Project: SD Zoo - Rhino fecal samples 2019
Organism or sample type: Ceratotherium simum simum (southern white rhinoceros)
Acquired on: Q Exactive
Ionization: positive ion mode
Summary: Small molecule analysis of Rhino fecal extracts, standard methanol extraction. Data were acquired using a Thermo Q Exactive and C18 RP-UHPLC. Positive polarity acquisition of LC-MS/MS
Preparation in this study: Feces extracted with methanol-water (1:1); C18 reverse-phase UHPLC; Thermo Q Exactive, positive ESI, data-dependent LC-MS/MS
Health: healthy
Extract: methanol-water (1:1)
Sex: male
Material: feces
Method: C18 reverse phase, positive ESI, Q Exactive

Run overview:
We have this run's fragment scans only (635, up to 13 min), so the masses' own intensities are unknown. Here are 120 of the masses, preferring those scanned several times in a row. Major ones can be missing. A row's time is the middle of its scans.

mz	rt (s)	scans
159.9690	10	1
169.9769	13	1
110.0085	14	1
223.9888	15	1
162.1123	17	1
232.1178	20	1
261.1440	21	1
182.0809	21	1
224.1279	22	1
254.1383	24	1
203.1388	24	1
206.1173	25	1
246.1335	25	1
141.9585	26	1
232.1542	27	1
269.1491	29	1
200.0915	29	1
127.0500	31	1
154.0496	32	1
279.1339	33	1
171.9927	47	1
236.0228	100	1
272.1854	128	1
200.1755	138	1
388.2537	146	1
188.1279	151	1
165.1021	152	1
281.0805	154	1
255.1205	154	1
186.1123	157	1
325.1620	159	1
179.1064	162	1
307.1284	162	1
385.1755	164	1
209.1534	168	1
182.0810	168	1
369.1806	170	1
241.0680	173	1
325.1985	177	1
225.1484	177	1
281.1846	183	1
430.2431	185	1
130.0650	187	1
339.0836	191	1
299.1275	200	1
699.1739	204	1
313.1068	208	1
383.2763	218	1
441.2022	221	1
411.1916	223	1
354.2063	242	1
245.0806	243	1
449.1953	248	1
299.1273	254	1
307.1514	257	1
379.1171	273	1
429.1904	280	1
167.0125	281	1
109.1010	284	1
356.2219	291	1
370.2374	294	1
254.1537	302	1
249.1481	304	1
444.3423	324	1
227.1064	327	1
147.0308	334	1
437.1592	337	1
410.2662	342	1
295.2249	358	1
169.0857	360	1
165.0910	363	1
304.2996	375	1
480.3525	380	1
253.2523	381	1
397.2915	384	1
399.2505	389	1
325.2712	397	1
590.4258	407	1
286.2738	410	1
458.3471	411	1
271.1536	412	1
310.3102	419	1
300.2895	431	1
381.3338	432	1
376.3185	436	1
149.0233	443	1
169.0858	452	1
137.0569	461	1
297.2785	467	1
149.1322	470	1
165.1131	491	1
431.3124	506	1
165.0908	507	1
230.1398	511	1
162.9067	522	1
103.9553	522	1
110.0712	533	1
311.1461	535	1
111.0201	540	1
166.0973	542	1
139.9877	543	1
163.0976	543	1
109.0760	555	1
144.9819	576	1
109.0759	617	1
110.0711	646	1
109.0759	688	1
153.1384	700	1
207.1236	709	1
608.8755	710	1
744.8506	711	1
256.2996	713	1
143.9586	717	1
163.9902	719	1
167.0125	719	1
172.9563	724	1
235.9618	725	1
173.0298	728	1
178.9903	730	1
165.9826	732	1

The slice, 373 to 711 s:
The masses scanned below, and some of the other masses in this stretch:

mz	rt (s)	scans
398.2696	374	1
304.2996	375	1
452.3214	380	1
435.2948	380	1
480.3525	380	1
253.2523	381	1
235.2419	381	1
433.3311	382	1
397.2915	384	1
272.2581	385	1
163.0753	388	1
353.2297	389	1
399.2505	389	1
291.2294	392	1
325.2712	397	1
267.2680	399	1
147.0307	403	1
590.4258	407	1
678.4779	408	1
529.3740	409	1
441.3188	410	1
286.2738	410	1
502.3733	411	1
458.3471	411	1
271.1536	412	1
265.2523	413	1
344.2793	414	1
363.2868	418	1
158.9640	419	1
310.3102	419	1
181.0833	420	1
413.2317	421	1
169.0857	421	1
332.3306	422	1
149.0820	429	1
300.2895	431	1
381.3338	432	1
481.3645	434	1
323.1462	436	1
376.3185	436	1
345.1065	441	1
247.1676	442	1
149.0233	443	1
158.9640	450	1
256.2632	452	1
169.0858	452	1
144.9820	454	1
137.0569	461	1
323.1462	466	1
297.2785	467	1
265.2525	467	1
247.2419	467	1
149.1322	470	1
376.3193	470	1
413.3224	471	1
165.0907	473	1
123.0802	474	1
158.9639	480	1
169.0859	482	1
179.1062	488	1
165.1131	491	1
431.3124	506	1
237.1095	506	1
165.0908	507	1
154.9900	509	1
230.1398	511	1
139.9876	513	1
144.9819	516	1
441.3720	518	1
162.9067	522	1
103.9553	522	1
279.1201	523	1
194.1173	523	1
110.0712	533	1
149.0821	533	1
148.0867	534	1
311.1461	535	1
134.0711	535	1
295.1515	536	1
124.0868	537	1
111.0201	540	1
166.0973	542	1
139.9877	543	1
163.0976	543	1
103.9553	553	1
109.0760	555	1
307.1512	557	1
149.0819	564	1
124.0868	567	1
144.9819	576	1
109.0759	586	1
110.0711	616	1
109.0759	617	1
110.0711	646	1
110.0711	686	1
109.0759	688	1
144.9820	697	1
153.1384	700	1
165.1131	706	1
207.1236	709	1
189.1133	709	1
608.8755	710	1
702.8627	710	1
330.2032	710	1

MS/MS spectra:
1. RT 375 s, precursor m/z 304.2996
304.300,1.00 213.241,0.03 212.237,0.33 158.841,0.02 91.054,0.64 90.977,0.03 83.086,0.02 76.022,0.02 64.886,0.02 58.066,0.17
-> Ion formula C21H38N+; adduct and structure open. Confidence 1.00. Class: Benzene and substituted derivatives.
Peak assignments:
  304.300: C21H38N+ precursor
  212.237: C14H30N+
  91.054: C7H7+
  58.066: C3H8N+

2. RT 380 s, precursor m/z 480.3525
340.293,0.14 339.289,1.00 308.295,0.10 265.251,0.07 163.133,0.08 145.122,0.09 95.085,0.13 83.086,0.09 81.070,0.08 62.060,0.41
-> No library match. Candidate ion formulas, none certain: C24H50NO8+, score 0.85. If C24H50NO8+: fragments: 339.289 C21H39O3+, 163.133 C8H19O3+, 145.122 C8H17O2+, 95.085 C7H11+, 83.086 C6H11+, 81.070 C6H9+.

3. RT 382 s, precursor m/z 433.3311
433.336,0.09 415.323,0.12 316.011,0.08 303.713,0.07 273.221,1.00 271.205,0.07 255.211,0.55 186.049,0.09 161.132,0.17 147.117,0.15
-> [M+H]+ of C27H44O4; a weak lead is Barbourgenin, CC1C2C(CC3C4CCC5CC(O)CCC5(C)C4CCC32C)OC12CCC(CO)CO2 or something close to it. Confidence 0.51.
Peak assignments:
  433.336: C27H45O4+ precursor
  273.221: C19H29O+
  271.205: C19H27O+
  255.211: C19H27+
  161.132: C12H17+
  147.117: C11H15+
Candidates for C27H44O4 [M+H]+, with the chance of each:
  0.05 Barbourgenin, CC1C2C(CC3C4CCC5CC(O)CCC5(C)C4CCC32C)OC12CCC(CO)CO2
  0.05 CC1C2C(CC3C4CCC5CC(O)CCC5(C)C4CCC32C)OC12CCC(C)(O)CO2
  0.04 CC1COC2(OC3CC4C5CCC6CC(O)CCC6(C)C5CCC4(C)C3C2C)C(O)C1
  0.03 CC1COC(C2(O)OC3CC4C5CCC6CC(O)CCC6(C)C5CCC4(C)C3C2C)C1
  0.83 not listed

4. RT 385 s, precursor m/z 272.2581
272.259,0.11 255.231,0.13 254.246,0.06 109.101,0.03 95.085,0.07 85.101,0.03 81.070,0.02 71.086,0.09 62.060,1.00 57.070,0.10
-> Level 2: Myristoyl Ethanolamide | C16H33NO2 | [M+H]+ | CCCCCCCCCCCCCC(=O)NCCO In shorthand, NAE 14:0. Chain, branch and double-bond positions are not determined.
Peak assignments:
  272.259: C16H34NO2+ precursor
  95.085: C7H11+
  85.101: C6H13+
  81.070: C6H9+
  71.086: C5H11+
  62.060: C2H8NO+
  57.070: C4H9+

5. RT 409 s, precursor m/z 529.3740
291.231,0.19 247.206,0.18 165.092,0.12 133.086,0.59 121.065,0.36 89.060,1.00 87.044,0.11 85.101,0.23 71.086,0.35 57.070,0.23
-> Ion C29H53O8+, likely [M+H]+ of C29H52O8; structure open. Confidence 0.98. Class: Phenol ethers.
Peak assignments:
  291.231: C19H31O2+
  247.206: C17H27O+
  165.092: C10H13O2+
  121.065: C8H9O+
  87.044: C4H7O2+
  85.101: C6H13+
  71.086: C5H11+
  57.070: C4H9+
Candidates for C29H52O8 [M+H]+, with the chance of each:
  0.43 CCCCCCCCCc1ccc(OCCOCCOCCOCCOCCOCCOCCO)cc1
  0.05 CCCCCCC(C)(C)c1ccc(OCCOCCOCCOCCOCCOCCOCCO)cc1
  0.03 CCCCCCCCCc1ccccc1OCCOCCOCCOCCOCCOCCOCCO
  0.49 not listed

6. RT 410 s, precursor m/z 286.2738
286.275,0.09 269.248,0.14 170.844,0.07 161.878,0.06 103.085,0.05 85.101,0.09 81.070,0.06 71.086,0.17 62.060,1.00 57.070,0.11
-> [M+H]+, C17H35NO2, CCCCCCCCCCCCCCC(=O)NCCO, Pentadecanoyl Ethanolamide [level 2] Lipid shorthand: NAE 15:0. The spectrum does not place double bonds or branches.
Peak assignments:
  286.275: C17H36NO2+ precursor
  269.248: C17H33O2+
  85.101: C6H13+
  81.070: C6H9+
  71.086: C5H11+
  62.060: C2H8NO+
  57.070: C4H9+

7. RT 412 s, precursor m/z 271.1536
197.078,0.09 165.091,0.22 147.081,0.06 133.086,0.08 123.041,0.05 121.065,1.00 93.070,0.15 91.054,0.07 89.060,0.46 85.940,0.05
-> Ion formula C14H23O5+; adduct and structure open. Confidence 1.00.
Peak assignments:
  165.091: C10H13O2+
  147.081: C10H11O+
  133.086: C6H13O3+
  121.065: C8H9O+
  93.070: C7H9+
  91.054: C7H7+
  89.060: C4H9O2+

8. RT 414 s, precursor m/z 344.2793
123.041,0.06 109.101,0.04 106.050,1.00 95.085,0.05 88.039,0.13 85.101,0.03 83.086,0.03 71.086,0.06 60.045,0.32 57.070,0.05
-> [M+H]+, C19H37NO4, CCCCCCCCCCCCCCCC(=O)NC(CO)C(=O)O, Ser-C16:0 [level 2] The spectrum does not place double bonds or branches.
Peak assignments:
  109.101: C8H13+
  106.050: C3H8NO3+
  95.085: C7H11+
  88.039: C3H6NO2+
  85.101: C6H13+
  83.086: C6H11+
  71.086: C5H11+
  60.045: C2H6NO+
  57.070: C4H9+

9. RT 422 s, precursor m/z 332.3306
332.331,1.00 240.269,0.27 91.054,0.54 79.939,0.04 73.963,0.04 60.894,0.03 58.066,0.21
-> Ion formula C23H42N+; adduct and structure open. Confidence 1.00. Class: Benzene and substituted derivatives.
Peak assignments:
  332.331: C23H42N+ precursor
  240.269: C16H34N+
  91.054: C7H7+
  58.066: C3H8N+

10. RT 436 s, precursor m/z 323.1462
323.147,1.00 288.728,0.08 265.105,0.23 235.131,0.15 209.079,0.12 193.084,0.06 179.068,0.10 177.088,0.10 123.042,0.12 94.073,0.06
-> Ion C15H24NaO6+, likely [M+Na]+ of C15H24O6; structure open. Confidence 0.93.
Peak assignments:
  323.147: C15H24NaO6+ precursor
  265.105: C12H18NaO5+
  235.131: C12H20NaO3+
  209.079: C9H14NaO4+
  193.084: C9H14NaO3+
  179.068: C8H12NaO3+
  177.088: C9H14NaO2+
  123.042: C5H8NaO2+

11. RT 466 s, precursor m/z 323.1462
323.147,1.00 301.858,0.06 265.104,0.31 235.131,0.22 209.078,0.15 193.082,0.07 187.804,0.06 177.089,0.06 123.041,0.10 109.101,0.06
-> Ion C15H24NaO6+, likely [M+Na]+ of C15H24O6; structure open. Confidence 0.95.
Peak assignments:
  323.147: C15H24NaO6+ precursor
  265.104: C12H18NaO5+
  235.131: C12H20NaO3+
  209.078: C9H14NaO4+
  177.089: C9H14NaO2+
  123.041: C5H8NaO2+
  109.101: C8H13+

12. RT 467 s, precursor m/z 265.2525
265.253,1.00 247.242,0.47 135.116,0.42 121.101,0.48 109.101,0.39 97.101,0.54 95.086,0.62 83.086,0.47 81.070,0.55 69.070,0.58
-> Ion formula C18H33O+; adduct and structure open. Confidence 1.00.
Peak assignments:
  265.253: C18H33O+ precursor
  247.242: C18H31+
  135.116: C10H15+
  121.101: C9H13+
  109.101: C8H13+
  97.101: C7H13+
  95.086: C7H11+
  83.086: C6H11+
  81.070: C6H9+
  69.070: C5H9+

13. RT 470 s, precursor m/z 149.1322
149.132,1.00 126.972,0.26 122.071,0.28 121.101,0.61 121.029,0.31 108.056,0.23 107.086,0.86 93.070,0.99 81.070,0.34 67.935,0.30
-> Ion formula C11H17+; adduct and structure open. Confidence 1.00.
Peak assignments:
  149.132: C11H17+ precursor
  121.101: C9H13+
  107.086: C8H11+
  93.070: C7H9+
  81.070: C6H9+

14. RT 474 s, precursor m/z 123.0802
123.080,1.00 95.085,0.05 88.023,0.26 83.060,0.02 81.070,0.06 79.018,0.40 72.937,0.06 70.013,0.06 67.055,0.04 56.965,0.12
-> Ion C8H11O+, likely [M+H]+ of C8H10O; structure open. Confidence 0.98.
Peak assignments:
  123.080: C8H11O+ precursor
  95.085: C7H11+
  81.070: C6H9+
  79.018: C5H3O+
  67.055: C5H7+

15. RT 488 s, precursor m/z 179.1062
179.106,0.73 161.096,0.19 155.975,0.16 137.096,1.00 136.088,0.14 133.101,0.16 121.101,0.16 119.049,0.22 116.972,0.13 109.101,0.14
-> Ion formula C11H15O2+; adduct and structure open. Confidence 1.00.
Peak assignments:
  179.106: C11H15O2+ precursor
  161.096: C11H13O+
  137.096: C9H13O+
  136.088: C9H12O+•
  133.101: C10H13+
  121.101: C9H13+
  119.049: C8H7O+
  109.101: C8H13+

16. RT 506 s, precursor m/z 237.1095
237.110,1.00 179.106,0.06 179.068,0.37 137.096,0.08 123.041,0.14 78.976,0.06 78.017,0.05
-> Ion formula C11H18NaO4+; adduct and structure open. Confidence 0.98.
Peak assignments:
  237.110: C11H18NaO4+ precursor
  179.106: C11H15O2+
  179.068: C8H12NaO3+
  137.096: C9H13O+
  123.041: C5H8NaO2+

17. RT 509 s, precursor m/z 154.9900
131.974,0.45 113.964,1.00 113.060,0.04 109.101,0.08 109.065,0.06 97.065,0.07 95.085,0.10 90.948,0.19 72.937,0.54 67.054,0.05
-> Likely inorganic or metal-containing ion. Confidence 0.80.

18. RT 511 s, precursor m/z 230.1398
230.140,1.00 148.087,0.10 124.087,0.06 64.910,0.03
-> Tentative composition C12H16N5+. Confidence 0.87.
Peak assignments:
  230.140: C12H16N5+ precursor
  148.087: C8H10N3+
  124.087: C6H10N3+

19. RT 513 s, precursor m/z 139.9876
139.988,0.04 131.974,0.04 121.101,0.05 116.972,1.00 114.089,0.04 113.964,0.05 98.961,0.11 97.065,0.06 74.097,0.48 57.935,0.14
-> Likely inorganic or metal-containing ion. Confidence 0.80.

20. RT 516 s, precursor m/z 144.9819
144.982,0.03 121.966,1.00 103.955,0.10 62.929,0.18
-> Likely inorganic or metal-containing ion. Confidence 0.80.

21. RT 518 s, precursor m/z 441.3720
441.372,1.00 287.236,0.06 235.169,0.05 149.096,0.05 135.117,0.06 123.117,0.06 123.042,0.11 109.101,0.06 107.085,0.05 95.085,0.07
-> Ion formula C30H49O2+; adduct and structure open. Confidence 1.00. Class: Prenol lipids.
Peak assignments:
  441.372: C30H49O2+ precursor
  287.236: C20H31O+
  235.169: C15H23O2+
  149.096: C10H13O+
  135.117: C10H15+
  123.117: C9H15+
  109.101: C8H13+
  107.085: C8H11+
  95.085: C7H11+

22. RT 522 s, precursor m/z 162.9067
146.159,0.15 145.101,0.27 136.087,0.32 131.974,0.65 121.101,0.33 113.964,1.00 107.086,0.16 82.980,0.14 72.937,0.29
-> Likely inorganic or metal-containing ion. Confidence 0.80.

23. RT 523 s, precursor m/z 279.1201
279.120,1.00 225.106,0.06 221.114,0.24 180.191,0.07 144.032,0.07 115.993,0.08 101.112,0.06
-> Tentative composition C13H20NaO5+. A better scan would help confirm this.

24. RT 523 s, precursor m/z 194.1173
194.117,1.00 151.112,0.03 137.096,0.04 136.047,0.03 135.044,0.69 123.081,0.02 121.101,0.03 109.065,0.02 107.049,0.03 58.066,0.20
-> Tentatively (4-carboxyphenyl)methyl-trimethylazanium, C[N+](C)(C)Cc1ccc(C(=O)O)cc1 (C11H16NO2, [M]+). Confidence 0.56.
Peak assignments:
  194.117: C11H16NO2+ precursor
  151.112: C10H15O+
  137.096: C9H13O+
  135.044: C8H7O2+
  121.101: C9H13+
  58.066: C3H8N+
Candidates for C11H16NO2 [M]+, with the chance of each:
  0.56 (4-carboxyphenyl)methyl-trimethylazanium, C[N+](C)(C)Cc1ccc(C(=O)O)cc1
  0.06 (3-carboxyphenyl)methyl-trimethylazanium, C[N+](C)(C)Cc1cccc(C(=O)O)c1
  0.38 not listed

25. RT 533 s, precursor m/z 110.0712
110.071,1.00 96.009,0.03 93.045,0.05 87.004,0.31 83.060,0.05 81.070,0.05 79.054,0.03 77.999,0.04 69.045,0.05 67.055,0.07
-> Ion C5H8N3+, likely [M+H]+ of C5H7N3; structure open.

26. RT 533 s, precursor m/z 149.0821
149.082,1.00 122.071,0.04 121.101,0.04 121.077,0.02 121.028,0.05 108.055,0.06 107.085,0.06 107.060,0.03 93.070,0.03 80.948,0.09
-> Tentative composition C7H9N4+.

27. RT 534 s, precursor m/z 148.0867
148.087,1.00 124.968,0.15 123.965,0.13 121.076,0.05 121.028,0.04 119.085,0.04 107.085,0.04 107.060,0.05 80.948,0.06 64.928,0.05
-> Tentative composition C8H10N3+. A better scan would help confirm this.

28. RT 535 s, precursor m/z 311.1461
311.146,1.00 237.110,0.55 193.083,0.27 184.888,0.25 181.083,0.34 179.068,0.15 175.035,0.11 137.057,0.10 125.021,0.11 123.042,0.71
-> Ion C14H24NaO6+, likely [M+Na]+ of C14H24O6; structure open. Confidence 0.83.
Peak assignments:
  311.146: C14H24NaO6+ precursor
  237.110: C11H18NaO4+
  193.083: C9H14NaO3+
  181.083: C8H14NaO3+
  179.068: C8H12NaO3+
  137.057: C6H10NaO2+
  125.021: C4H6NaO3+
  123.042: C5H8NaO2+

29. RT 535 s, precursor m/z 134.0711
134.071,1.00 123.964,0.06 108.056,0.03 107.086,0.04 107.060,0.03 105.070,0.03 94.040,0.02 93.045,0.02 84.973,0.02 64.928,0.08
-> Ion formula C7H8N3+; adduct and structure open. A better scan would help confirm this.

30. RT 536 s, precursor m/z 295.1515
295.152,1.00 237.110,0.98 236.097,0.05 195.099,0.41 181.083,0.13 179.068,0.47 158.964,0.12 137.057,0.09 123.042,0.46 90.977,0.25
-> Ion C14H24NaO5+, likely [M+Na]+ of C14H24O5; structure open. Confidence 0.81.
Peak assignments:
  295.152: C14H24NaO5+ precursor
  237.110: C11H18NaO4+
  195.099: C9H16NaO3+
  181.083: C8H14NaO3+
  179.068: C8H12NaO3+
  137.057: C6H10NaO2+
  123.042: C5H8NaO2+
Candidates for C14H24O5 [M+Na]+, with the chance of each:
  0.10 CC(CC1COC(C)(C)O1)C1OC(C)(C)OC1C=O
  0.05 CC=CC1OC(C)(C)OC1C(O)C1COC(C)(C)O1
  0.85 not listed

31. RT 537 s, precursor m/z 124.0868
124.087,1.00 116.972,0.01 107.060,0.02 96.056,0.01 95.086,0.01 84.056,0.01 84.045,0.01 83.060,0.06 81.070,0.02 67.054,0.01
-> Ion formula C6H10N3+; adduct and structure open. Confidence 1.00. Class: Diazines.
Peak assignments:
  124.087: C6H10N3+ precursor
  107.060: C6H7N2+
  96.056: C4H6N3+
  84.056: C3H6N3+
  83.060: C4H7N2+
  67.054: C5H7+

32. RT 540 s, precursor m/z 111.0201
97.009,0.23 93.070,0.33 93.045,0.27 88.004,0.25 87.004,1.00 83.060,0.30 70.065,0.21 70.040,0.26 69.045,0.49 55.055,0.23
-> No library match. No formula scored well.

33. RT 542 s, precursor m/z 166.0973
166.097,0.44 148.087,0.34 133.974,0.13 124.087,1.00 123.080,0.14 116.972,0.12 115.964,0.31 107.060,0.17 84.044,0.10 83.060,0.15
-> Ion C8H12N3O+, likely [M+H]+ of C8H11N3O; structure open. Confidence 0.93.
Peak assignments:
  166.097: C8H12N3O+ precursor
  148.087: C8H10N3+
  124.087: C6H10N3+
  107.060: C6H7N2+
  84.044: C4H6NO+
  83.060: C4H7N2+

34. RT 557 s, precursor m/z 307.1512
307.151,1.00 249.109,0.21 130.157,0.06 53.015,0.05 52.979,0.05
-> Ion formula C15H24NaO5+; adduct and structure open. Confidence 0.94.
Peak assignments:
  307.151: C15H24NaO5+ precursor
  249.109: C12H18NaO4+

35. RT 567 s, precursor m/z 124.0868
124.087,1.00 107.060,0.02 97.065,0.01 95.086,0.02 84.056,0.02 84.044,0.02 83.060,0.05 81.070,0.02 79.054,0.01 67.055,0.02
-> Ion formula C6H10N3+; adduct and structure open. Confidence 1.00. Class: Diazines.
Peak assignments:
  124.087: C6H10N3+ precursor
  107.060: C6H7N2+
  84.056: C3H6N3+
  83.060: C4H7N2+
  67.055: C5H7+

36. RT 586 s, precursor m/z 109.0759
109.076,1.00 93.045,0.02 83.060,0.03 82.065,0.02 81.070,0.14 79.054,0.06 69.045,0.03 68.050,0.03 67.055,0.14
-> Ion C6H9N2+, likely [M+H]+ of C6H8N2; structure open. Confidence 0.99.
Peak assignments:
  109.076: C6H9N2+ precursor
  93.045: C5H5N2+
  83.060: C4H7N2+
  82.065: C5H8N+
  69.045: C3H5N2+
  68.050: C4H6N+
  67.055: C5H7+
Candidates for C6H8N2 [M+H]+, with the chance of each:
  0.14 2,6-dimethylpyrazine, Cc1cncc(C)n1
  0.05 2,5-dimethylpyrazine, Cc1cnc(C)cn1
  0.81 not listed

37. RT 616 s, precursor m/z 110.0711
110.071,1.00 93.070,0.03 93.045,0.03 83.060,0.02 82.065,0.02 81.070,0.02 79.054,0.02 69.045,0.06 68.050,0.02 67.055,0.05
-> Ion formula C5H8N3+; adduct and structure open. Confidence 1.00.
Peak assignments:
  110.071: C5H8N3+ precursor
  93.045: C5H5N2+
  83.060: C4H7N2+
  69.045: C3H5N2+
  68.050: C4H6N+

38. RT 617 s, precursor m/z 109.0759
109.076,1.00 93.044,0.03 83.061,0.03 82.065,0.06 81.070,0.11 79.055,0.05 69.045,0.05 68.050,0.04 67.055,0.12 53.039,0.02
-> Ion formula C6H9N2+; adduct and structure open. Confidence 1.00.
Peak assignments:
  109.076: C6H9N2+ precursor
  93.044: C5H5N2+
  83.061: C4H7N2+
  82.065: C5H8N+
  69.045: C3H5N2+
  68.050: C4H6N+
  67.055: C5H7+
  53.039: C4H5+

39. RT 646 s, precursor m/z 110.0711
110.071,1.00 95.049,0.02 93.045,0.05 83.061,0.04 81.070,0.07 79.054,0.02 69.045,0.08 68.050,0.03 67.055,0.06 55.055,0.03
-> Ion formula C5H8N3+; adduct and structure open. Confidence 1.00. Class: Diazines.
Peak assignments:
  110.071: C5H8N3+ precursor
  93.045: C5H5N2+
  83.061: C4H7N2+
  69.045: C3H5N2+
  68.050: C4H6N+
  55.055: C4H7+

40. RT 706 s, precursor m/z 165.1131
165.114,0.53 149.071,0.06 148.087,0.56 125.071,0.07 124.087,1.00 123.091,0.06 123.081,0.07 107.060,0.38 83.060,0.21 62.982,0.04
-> Ion formula C8H13N4+; adduct and structure open. Confidence 1.00.
Peak assignments:
  165.114: C8H13N4+ precursor
  148.087: C8H10N3+
  124.087: C6H10N3+
  123.091: C7H11N2+
  107.060: C6H7N2+
  83.060: C4H7N2+

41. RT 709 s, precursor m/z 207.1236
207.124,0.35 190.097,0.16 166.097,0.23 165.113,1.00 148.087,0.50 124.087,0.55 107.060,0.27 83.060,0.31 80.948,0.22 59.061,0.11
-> Ion formula C10H15N4O+; adduct and structure open. Confidence 0.99.
Peak assignments:
  207.124: C10H15N4O+ precursor
  190.097: C10H12N3O+
  166.097: C8H12N3O+
  165.113: C8H13N4+
  148.087: C8H10N3+
  124.087: C6H10N3+
  107.060: C6H7N2+
  83.060: C4H7N2+
  59.061: C2H7N2+

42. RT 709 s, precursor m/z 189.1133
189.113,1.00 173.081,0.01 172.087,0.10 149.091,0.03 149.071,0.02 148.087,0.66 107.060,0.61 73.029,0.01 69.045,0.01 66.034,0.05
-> Ion formula C10H13N4+; adduct and structure open. Confidence 0.99.
Peak assignments:
  189.113: C10H13N4+ precursor
  172.087: C10H10N3+
  148.087: C8H10N3+
  107.060: C6H7N2+
  66.034: C4H4N+

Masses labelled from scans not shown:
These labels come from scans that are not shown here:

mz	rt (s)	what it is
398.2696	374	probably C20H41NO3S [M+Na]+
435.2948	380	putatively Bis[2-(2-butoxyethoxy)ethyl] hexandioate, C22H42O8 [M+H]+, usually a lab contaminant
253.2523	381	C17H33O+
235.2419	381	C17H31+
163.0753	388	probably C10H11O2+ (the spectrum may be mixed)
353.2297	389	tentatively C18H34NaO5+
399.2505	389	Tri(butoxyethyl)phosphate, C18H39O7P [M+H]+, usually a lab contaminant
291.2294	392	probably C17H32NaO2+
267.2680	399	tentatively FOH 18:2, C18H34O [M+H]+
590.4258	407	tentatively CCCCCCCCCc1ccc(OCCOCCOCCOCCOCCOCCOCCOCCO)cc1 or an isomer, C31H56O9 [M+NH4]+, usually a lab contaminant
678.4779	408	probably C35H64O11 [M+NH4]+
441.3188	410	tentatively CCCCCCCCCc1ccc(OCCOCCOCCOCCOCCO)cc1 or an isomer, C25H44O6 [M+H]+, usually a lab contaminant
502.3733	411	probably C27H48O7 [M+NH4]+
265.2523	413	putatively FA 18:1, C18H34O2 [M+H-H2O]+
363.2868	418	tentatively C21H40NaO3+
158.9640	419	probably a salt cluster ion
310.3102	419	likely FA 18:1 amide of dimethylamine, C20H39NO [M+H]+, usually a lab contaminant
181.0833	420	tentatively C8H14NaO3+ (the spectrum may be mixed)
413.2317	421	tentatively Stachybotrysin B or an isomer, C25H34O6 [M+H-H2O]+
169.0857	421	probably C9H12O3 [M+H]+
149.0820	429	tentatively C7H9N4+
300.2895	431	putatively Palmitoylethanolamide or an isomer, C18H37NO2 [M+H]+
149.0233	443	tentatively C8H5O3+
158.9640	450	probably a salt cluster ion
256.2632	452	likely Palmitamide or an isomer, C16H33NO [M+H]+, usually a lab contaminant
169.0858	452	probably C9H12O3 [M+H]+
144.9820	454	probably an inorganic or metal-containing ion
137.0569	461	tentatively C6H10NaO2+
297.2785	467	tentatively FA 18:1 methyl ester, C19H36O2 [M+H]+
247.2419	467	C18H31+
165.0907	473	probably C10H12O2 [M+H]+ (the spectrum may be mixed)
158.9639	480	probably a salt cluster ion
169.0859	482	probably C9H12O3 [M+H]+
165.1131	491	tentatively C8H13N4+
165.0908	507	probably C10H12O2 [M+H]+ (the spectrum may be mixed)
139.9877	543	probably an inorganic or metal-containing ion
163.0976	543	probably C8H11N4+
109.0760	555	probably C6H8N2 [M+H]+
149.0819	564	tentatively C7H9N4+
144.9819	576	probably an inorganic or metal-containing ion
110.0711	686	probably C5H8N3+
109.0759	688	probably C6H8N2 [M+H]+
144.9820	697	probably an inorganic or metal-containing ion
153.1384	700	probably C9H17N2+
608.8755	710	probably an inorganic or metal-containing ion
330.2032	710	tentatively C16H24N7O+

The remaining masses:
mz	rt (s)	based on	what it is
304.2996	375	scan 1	C21H38N+
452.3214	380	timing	probably [M+NH4]+ of the molecule that gives 435.2948 (putatively Bis[2-(2-butoxyethoxy)ethyl] hexandioate), usually a lab contaminant
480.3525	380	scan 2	unknown
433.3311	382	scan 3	tentatively Barbourgenin or an isomer, C27H44O4 [M+H]+
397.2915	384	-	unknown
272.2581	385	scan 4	putatively Myristoyl Ethanolamide or an isomer, C16H33NO2 [M+H]+
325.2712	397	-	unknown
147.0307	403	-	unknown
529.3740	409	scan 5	probably C29H52O8 [M+H]+
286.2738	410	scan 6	putatively Pentadecanoyl Ethanolamide or an isomer, C17H35NO2 [M+H]+
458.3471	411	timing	probably [M+NH4]+ of the molecule that gives 441.3188 (tentatively CCCCCCCCCc1ccc(OCCOCCOCCOCCOCCO)cc1 or an isomer), usually a lab contaminant
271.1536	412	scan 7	C14H23O5+
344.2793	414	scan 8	putatively Ser-C16:0 or an isomer, C19H37NO4 [M+H]+
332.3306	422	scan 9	C23H42N+
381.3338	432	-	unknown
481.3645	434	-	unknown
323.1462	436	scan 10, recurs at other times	probably C15H24O6 [M+Na]+ (perhaps background, or a peak's tail)
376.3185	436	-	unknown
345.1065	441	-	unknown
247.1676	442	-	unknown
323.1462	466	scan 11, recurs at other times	probably C15H24O6 [M+Na]+ (perhaps background, or a peak's tail)
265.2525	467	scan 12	C18H33O+
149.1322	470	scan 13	C11H17+
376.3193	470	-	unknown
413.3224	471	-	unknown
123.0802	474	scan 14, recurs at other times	probably C8H10O [M+H]+ (perhaps background, or a peak's tail)
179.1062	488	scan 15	C11H15O2+
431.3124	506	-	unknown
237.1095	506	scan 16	C11H18NaO4+
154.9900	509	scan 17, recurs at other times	probably an inorganic or metal-containing ion (perhaps background, or a peak's tail)
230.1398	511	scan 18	tentatively C12H16N5+
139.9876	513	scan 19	probably an inorganic or metal-containing ion
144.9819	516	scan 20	probably an inorganic or metal-containing ion
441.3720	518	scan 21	C30H49O2+
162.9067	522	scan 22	probably an inorganic or metal-containing ion
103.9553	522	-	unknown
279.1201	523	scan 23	tentatively C13H20NaO5+
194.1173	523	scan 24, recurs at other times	tentatively (4-carboxyphenyl)methyl-trimethylazanium, C11H16NO2 [M]+, usually a lab contaminant (perhaps background, or a peak's tail)
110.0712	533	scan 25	probably C5H7N3 [M+H]+
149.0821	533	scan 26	tentatively C7H9N4+
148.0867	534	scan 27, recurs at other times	tentatively C8H10N3+ (perhaps background, or a peak's tail)
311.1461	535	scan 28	probably C14H24O6 [M+Na]+
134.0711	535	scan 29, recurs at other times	probably C7H8N3+ (perhaps background, or a peak's tail)
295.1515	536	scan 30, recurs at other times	probably C14H24O5 [M+Na]+ (perhaps background, or a peak's tail)
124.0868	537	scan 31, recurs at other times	C6H10N3+ (perhaps background, or a peak's tail)
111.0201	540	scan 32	unknown
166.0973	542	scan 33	probably C8H11N3O [M+H]+
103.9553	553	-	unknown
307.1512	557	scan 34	C15H24NaO5+
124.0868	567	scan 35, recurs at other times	C6H10N3+ (perhaps background, or a peak's tail)
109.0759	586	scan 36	probably C6H8N2 [M+H]+
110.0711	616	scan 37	C5H8N3+
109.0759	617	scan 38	C6H9N2+
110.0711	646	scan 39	C5H8N3+
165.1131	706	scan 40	C8H13N4+
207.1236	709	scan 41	C10H15N4O+
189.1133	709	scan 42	C10H13N4+
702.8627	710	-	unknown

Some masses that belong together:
- At 380 s, 2 masses probably come from one molecule, putatively Bis[2-(2-butoxyethoxy)ethyl] hexandioate (C22H42O8), usually a lab contaminant: 435.2948 [M+H]+ and 452.3214 [M+NH4]+.
- At 410 s, 2 masses probably come from one molecule, tentatively CCCCCCCCCc1ccc(OCCOCCOCCOCCOCCO)cc1 or an isomer (C25H44O6), usually a lab contaminant: 441.3188 [M+H]+ and 458.3471 [M+NH4]+.